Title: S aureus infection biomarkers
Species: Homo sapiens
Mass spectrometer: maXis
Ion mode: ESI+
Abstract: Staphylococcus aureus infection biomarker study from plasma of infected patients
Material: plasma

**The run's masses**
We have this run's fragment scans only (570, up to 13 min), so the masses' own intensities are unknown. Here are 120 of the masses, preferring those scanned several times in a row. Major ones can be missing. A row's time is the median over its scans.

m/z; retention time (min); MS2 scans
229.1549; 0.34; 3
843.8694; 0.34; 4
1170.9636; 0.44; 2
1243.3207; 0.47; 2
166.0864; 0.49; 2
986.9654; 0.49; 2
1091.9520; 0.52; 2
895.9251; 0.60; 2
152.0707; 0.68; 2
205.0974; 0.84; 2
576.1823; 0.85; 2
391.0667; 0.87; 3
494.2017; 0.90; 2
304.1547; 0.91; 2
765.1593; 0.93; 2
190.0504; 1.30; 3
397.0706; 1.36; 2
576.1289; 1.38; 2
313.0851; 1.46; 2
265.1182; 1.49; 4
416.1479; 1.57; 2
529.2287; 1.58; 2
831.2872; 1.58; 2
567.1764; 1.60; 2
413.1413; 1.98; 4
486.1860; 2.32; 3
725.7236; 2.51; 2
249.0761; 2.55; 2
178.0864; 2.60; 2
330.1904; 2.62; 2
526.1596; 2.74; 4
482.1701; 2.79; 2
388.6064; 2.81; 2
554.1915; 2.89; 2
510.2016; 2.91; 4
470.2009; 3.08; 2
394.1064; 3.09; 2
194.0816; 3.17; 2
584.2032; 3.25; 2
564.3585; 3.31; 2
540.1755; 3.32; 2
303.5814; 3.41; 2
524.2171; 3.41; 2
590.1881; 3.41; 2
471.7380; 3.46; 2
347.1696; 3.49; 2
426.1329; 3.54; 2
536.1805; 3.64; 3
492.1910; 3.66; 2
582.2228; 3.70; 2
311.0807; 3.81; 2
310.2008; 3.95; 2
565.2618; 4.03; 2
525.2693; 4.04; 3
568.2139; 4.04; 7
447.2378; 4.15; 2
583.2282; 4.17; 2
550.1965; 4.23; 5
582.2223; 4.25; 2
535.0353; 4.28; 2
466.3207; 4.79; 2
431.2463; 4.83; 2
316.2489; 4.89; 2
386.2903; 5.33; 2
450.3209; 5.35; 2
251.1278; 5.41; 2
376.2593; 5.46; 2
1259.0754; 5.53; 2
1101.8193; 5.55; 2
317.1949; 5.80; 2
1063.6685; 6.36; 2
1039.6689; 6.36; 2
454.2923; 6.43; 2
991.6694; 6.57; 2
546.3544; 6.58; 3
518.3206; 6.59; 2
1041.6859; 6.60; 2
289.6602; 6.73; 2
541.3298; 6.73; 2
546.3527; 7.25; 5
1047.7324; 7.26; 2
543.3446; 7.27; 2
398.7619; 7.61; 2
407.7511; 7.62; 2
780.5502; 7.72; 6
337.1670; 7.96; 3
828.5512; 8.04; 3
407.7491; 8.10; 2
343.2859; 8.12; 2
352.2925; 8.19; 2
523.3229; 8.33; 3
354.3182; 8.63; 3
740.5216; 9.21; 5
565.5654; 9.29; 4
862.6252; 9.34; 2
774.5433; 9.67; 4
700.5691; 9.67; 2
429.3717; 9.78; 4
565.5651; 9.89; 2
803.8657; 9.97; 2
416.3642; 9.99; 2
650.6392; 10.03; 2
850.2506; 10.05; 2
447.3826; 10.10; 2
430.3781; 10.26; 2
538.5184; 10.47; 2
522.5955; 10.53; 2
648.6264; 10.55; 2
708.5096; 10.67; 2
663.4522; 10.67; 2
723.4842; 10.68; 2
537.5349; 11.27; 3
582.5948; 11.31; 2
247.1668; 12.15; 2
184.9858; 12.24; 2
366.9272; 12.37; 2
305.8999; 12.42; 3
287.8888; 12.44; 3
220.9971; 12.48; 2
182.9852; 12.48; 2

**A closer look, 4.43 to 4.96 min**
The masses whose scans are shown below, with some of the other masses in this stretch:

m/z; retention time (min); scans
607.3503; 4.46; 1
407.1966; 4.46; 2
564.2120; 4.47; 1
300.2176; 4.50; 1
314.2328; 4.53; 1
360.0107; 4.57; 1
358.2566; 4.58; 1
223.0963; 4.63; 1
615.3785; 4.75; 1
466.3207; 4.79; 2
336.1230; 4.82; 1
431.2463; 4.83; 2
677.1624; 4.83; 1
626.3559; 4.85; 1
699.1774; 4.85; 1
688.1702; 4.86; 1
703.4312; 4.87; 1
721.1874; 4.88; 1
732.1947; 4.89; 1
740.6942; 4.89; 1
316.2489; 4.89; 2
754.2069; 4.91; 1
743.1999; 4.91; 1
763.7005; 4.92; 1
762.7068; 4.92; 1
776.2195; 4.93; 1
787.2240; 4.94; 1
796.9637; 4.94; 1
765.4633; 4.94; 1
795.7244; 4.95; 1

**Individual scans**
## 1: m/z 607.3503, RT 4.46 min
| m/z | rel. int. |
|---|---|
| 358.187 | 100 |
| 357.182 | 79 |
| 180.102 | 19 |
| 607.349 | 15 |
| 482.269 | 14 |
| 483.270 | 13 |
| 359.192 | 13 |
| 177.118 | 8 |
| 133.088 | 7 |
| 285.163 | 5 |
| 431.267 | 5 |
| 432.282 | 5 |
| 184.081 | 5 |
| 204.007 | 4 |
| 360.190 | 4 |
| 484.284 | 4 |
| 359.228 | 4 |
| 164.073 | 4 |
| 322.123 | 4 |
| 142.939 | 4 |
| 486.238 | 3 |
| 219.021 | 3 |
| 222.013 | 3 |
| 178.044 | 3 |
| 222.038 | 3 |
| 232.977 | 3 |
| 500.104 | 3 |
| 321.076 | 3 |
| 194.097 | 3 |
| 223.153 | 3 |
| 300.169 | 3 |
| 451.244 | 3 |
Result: C34H47N4O6+; most likely C34H46N4O6 as [M+H]+. No structure assigned. This scan alone may not settle the call. Confidence 0.83.
Chance of each structure for C34H46N4O6 [M+H]+: CCC1=C(C)C(C(C)c2[nH]c(Cc3[nH]c(CC4NC(=O)C(C)=C4CC)c(C)c3CCC(=O)O)c(CCC(=O)O)c2C)NC1=O (8%) | C=CC1=C(C)C(Cc2[nH]c(CC3N=C(CC4NC(=O)C(C)C4CC)C(C)=C3CCC(=O)O)c(CCC(=O)OC)c2C)NC1=O (in silico) (3%) | none of these (89%)
Peaks: m/z 607.349 C34H47N4O6+ precursor | m/z 482.269 C32H36NO3+ | m/z 359.228 C16H31N4O5+ | m/z 357.182 C20H25N2O4+ | m/z 285.163 C22H21+ | m/z 184.081 C5H14NO6+ | m/z 180.102 C10H14NO2+

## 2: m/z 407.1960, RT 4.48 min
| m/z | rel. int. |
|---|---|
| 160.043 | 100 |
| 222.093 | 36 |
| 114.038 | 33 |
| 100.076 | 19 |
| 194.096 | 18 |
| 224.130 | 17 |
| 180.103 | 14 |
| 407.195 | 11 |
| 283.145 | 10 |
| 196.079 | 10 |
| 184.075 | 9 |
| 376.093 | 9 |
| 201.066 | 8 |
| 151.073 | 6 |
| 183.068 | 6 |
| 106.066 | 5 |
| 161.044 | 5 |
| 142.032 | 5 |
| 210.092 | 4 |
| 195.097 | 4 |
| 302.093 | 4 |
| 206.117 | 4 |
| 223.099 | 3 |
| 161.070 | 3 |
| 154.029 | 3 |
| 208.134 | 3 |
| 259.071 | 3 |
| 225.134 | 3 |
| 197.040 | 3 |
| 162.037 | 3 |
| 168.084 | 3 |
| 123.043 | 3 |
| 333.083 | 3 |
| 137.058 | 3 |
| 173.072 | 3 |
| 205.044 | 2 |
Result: The ion is C24H27N2O4+. Some main peaks are unassigned, so the spectrum may be mixed.

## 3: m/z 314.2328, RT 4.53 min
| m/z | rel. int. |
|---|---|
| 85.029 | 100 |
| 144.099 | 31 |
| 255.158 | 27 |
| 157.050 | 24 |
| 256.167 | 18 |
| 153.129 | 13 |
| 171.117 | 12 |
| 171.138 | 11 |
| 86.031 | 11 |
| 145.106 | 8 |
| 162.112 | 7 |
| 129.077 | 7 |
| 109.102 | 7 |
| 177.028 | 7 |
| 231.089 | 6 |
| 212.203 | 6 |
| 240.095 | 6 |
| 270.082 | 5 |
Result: The ion is C17H32NO4+. Confidence 1.00. Likely class: Fatty Acyls.
Peaks: m/z 255.158 C14H23O4+ | m/z 171.138 C10H19O2+ | m/z 171.117 C13H15+ | m/z 162.112 C7H16NO3+ | m/z 157.050 C7H9O4+ | m/z 85.029 C4H5O2+

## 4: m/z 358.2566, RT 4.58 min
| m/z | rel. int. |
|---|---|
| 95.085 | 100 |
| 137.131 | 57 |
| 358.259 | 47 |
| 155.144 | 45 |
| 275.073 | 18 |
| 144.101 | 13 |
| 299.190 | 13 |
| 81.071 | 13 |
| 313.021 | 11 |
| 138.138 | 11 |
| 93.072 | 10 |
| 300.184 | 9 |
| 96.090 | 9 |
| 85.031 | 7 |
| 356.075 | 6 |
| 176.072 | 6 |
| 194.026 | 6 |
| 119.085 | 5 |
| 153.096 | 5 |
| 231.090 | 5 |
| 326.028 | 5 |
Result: Best ion formula, uncertain: C19H36NO5+. This scan alone may not settle the call. Confidence 0.86.
Peaks: m/z 358.259 C19H36NO5+ precursor | m/z 155.144 C10H19O+ | m/z 144.101 C7H14NO2+ | m/z 119.085 C9H11+ | m/z 95.085 C7H11+ | m/z 81.071 C6H9+

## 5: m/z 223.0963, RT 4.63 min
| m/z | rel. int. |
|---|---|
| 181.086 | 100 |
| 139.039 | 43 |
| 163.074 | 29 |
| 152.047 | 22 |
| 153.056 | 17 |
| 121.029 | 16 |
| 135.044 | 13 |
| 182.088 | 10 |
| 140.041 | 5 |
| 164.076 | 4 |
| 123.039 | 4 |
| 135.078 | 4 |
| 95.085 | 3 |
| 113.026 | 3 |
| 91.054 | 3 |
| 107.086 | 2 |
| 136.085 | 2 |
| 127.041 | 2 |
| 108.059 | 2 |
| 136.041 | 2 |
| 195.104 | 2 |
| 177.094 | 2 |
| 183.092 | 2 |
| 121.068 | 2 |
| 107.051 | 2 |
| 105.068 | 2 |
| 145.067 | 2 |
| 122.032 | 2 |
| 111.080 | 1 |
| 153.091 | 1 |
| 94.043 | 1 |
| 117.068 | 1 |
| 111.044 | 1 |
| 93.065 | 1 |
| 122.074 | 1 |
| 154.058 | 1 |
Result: The ion is C12H15O4+. Confidence 1.00.
Peaks: m/z 181.086 C10H13O3+ | m/z 163.074 C10H11O2+ | m/z 152.047 C8H8O3+• | m/z 139.039 C7H7O3+ | m/z 135.044 C8H7O2+ | m/z 121.029 C7H5O2+

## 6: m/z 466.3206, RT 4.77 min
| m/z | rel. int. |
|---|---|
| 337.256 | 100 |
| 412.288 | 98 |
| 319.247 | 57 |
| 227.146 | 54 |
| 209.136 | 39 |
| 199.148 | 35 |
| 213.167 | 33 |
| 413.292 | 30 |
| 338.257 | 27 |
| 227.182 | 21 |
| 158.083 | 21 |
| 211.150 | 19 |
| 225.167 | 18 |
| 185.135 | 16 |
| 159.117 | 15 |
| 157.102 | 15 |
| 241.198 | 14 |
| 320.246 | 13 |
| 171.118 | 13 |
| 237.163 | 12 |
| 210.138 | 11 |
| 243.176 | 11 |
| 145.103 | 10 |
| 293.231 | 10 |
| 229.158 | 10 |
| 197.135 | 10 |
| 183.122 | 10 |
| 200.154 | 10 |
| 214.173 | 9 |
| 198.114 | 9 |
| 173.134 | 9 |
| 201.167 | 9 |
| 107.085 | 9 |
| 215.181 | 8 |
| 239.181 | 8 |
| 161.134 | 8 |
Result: Losses from the precursor: 3 H2O to 412.288. Low-mass fragments fit 171.118 C13H15+, 159.117 C12H15+, 157.102 C12H13+, 107.085 C8H11+.

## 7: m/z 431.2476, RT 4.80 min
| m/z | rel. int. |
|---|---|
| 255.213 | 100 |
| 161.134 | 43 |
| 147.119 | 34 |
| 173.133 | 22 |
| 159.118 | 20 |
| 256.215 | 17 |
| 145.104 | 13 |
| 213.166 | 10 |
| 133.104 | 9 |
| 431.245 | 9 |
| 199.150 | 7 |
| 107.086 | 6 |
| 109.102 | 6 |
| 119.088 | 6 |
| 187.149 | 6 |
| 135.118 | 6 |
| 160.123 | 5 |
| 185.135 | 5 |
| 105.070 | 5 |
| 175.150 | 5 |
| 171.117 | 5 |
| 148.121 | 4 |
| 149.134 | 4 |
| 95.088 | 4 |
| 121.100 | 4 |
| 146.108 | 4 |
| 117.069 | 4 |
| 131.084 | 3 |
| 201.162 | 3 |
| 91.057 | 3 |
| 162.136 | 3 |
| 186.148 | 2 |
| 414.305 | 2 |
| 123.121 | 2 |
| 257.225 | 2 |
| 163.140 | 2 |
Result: Low-mass fragments fit 173.133 C13H17+, 135.118 C10H15+, 109.102 C8H13+, 107.086 C8H11+, 105.070 C8H9+.

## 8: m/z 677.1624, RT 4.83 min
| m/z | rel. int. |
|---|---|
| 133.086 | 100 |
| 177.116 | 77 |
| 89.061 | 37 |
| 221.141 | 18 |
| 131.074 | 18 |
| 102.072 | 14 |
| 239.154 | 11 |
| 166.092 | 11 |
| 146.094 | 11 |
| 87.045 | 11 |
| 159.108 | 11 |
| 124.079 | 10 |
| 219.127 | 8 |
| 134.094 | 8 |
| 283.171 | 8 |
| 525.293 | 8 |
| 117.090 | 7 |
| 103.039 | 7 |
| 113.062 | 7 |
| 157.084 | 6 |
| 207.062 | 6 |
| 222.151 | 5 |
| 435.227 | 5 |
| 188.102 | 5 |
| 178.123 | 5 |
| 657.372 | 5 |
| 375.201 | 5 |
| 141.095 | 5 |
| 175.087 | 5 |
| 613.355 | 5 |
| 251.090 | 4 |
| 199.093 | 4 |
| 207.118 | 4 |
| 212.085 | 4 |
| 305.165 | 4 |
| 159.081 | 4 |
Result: Low-mass fragments fit 133.086 C6H13O3+, 103.039 C4H7O3+, 87.045 C4H7O2+.

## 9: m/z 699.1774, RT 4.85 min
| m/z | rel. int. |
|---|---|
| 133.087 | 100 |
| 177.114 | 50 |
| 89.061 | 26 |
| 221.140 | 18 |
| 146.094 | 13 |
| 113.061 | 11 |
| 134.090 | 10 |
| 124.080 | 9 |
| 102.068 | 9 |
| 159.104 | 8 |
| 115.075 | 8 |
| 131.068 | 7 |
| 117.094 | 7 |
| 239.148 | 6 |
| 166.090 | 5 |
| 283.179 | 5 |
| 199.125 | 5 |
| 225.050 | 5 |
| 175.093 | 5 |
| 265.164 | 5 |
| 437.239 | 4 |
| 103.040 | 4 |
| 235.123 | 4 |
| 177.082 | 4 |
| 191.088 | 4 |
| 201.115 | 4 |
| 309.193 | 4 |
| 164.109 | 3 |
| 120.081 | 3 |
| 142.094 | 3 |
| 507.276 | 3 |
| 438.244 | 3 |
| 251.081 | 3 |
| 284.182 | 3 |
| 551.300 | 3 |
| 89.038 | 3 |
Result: Low-mass fragments fit 113.061 C6H9O2+, 89.061 C4H9O2+.

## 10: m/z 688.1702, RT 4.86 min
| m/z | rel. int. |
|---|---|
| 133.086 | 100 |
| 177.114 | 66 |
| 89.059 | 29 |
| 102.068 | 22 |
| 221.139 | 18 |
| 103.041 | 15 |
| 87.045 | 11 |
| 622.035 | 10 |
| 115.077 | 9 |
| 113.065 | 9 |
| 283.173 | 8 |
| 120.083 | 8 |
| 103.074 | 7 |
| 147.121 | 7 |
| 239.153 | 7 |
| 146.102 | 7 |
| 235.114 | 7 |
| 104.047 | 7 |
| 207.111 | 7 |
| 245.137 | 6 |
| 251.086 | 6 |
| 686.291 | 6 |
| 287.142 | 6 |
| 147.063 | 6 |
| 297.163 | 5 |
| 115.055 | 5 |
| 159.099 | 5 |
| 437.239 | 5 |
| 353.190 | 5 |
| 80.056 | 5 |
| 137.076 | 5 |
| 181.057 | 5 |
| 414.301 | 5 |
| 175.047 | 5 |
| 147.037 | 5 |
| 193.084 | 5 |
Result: Low-mass fragments fit 133.086 C6H13O3+, 115.055 C9H7+, 89.059 C4H9O2+, 87.045 C4H7O2+.

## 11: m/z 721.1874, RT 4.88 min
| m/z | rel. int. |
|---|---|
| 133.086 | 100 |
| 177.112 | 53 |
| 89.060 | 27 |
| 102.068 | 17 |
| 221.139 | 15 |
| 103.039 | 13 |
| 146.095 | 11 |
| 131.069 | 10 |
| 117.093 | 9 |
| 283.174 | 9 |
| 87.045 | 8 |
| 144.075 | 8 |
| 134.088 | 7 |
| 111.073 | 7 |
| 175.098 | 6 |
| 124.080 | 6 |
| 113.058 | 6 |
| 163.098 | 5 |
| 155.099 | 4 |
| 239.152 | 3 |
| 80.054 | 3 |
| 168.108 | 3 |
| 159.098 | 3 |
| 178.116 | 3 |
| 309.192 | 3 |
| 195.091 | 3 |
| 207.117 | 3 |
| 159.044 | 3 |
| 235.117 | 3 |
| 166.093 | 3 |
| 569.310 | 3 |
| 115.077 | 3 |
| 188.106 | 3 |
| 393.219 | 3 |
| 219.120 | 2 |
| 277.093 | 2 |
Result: Low-mass fragments fit 133.086 C6H13O3+, 103.039 C4H7O3+, 89.060 C4H9O2+.

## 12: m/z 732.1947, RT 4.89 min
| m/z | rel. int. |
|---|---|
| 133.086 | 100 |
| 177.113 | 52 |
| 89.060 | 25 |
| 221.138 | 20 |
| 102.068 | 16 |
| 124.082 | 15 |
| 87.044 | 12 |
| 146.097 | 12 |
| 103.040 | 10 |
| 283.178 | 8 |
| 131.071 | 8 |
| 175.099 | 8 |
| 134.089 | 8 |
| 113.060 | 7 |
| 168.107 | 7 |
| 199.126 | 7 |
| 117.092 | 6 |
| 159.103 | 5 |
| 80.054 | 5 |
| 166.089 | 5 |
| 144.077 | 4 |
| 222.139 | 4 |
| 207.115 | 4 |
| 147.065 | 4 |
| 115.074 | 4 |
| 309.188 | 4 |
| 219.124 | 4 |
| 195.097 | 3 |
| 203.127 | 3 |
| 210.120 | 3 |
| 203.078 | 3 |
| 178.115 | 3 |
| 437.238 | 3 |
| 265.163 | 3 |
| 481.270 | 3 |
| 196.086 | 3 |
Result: Low-mass fragments fit 146.097 C10H12N+, 89.060 C4H9O2+, 87.044 C4H7O2+.

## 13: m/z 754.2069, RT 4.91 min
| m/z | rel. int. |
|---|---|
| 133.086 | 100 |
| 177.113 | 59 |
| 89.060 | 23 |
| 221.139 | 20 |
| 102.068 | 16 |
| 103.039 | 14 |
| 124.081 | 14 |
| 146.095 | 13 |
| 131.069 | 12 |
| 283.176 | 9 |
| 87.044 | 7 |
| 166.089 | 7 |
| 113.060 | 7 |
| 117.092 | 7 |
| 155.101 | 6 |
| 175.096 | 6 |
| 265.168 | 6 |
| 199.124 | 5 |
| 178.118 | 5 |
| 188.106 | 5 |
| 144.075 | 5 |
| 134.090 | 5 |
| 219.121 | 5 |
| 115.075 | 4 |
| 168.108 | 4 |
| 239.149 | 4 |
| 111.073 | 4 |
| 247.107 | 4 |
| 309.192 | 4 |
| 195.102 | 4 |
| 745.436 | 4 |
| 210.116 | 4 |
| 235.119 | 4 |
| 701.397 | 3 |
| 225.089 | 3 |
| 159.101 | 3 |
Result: Low-mass fragments fit 133.086 C6H13O3+, 117.092 C6H13O2+, 103.039 C4H7O3+, 89.060 C4H9O2+, 87.044 C4H7O2+.

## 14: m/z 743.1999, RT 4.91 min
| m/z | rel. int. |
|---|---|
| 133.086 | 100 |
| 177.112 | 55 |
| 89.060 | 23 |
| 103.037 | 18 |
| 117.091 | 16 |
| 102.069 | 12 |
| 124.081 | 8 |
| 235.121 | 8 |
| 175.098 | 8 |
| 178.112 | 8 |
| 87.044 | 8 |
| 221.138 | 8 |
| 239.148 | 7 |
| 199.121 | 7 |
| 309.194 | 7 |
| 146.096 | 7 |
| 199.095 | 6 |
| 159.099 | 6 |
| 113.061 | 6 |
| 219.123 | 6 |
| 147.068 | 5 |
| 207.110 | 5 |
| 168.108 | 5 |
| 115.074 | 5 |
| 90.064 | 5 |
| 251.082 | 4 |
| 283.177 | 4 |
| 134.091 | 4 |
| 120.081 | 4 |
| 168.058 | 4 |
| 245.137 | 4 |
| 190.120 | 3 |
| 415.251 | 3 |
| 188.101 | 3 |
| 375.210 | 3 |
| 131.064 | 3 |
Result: Low-mass fragments fit 146.096 C10H12N+, 113.061 C6H9O2+, 89.060 C4H9O2+, 87.044 C4H7O2+.

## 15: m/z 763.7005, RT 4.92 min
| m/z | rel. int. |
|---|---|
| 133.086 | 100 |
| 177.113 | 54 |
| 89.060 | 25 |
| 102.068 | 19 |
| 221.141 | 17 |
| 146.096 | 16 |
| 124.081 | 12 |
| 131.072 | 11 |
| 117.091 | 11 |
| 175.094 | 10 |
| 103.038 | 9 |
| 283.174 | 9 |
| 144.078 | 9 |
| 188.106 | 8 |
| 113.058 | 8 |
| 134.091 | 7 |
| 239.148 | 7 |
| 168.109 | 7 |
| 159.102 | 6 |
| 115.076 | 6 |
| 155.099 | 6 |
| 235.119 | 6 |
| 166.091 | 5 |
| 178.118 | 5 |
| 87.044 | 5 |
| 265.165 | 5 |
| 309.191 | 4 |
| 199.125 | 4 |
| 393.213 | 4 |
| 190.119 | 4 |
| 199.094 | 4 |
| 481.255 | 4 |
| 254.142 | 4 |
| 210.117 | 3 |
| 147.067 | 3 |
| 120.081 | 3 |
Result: Low-mass fragments fit 159.102 C8H15O3+, 146.096 C10H12N+, 133.086 C6H13O3+, 115.076 C6H11O2+, 89.060 C4H9O2+, 87.044 C4H7O2+.

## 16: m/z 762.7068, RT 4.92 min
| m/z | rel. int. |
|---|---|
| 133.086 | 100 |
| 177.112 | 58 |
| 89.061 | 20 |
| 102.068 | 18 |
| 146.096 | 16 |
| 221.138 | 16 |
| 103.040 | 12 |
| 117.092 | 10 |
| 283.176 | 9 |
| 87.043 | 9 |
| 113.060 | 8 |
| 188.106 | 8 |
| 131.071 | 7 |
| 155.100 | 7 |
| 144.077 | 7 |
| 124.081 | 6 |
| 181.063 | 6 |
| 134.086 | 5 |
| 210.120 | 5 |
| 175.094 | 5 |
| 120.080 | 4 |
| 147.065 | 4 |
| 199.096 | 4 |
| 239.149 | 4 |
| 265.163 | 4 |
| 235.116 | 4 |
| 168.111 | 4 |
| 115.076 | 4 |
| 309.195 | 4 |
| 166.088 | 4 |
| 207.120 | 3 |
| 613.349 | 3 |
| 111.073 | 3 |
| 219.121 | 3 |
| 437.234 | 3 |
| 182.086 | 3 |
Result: Low-mass fragments fit 146.096 C10H12N+, 131.071 C6H11O3+, 117.092 C6H13O2+, 89.061 C4H9O2+.

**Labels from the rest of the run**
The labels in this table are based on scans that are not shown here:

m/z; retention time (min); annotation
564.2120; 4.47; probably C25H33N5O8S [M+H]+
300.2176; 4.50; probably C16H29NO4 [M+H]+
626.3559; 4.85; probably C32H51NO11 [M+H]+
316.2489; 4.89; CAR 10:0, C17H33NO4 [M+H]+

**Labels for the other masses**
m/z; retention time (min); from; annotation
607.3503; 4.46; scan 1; probably C34H46N4O6 [M+H]+
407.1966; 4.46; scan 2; probably C24H27N2O4+ (the spectrum may be mixed)
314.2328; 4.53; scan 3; C17H32NO4+
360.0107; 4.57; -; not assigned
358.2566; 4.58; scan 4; tentatively C19H36NO5+
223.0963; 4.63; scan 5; C12H15O4+
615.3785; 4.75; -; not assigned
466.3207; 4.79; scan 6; not assigned
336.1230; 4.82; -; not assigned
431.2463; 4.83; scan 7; not assigned
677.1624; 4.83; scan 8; not assigned
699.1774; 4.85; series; likely an ethoxylated polymer, one of a series with steps of C2H4O
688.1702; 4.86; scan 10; not assigned
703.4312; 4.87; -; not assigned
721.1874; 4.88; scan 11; not assigned
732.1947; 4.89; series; likely an ethoxylated polymer, one of a series with steps of C2H4O
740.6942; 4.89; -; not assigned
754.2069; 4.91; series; likely an ethoxylated polymer, one of a series with steps of C2H4O
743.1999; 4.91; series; likely an ethoxylated polymer, one of a series with steps of C2H4O
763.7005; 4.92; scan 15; not assigned
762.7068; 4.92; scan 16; not assigned
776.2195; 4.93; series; likely an ethoxylated polymer, one of a series with steps of C2H4O
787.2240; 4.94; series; likely an ethoxylated polymer, one of a series with steps of C2H4O
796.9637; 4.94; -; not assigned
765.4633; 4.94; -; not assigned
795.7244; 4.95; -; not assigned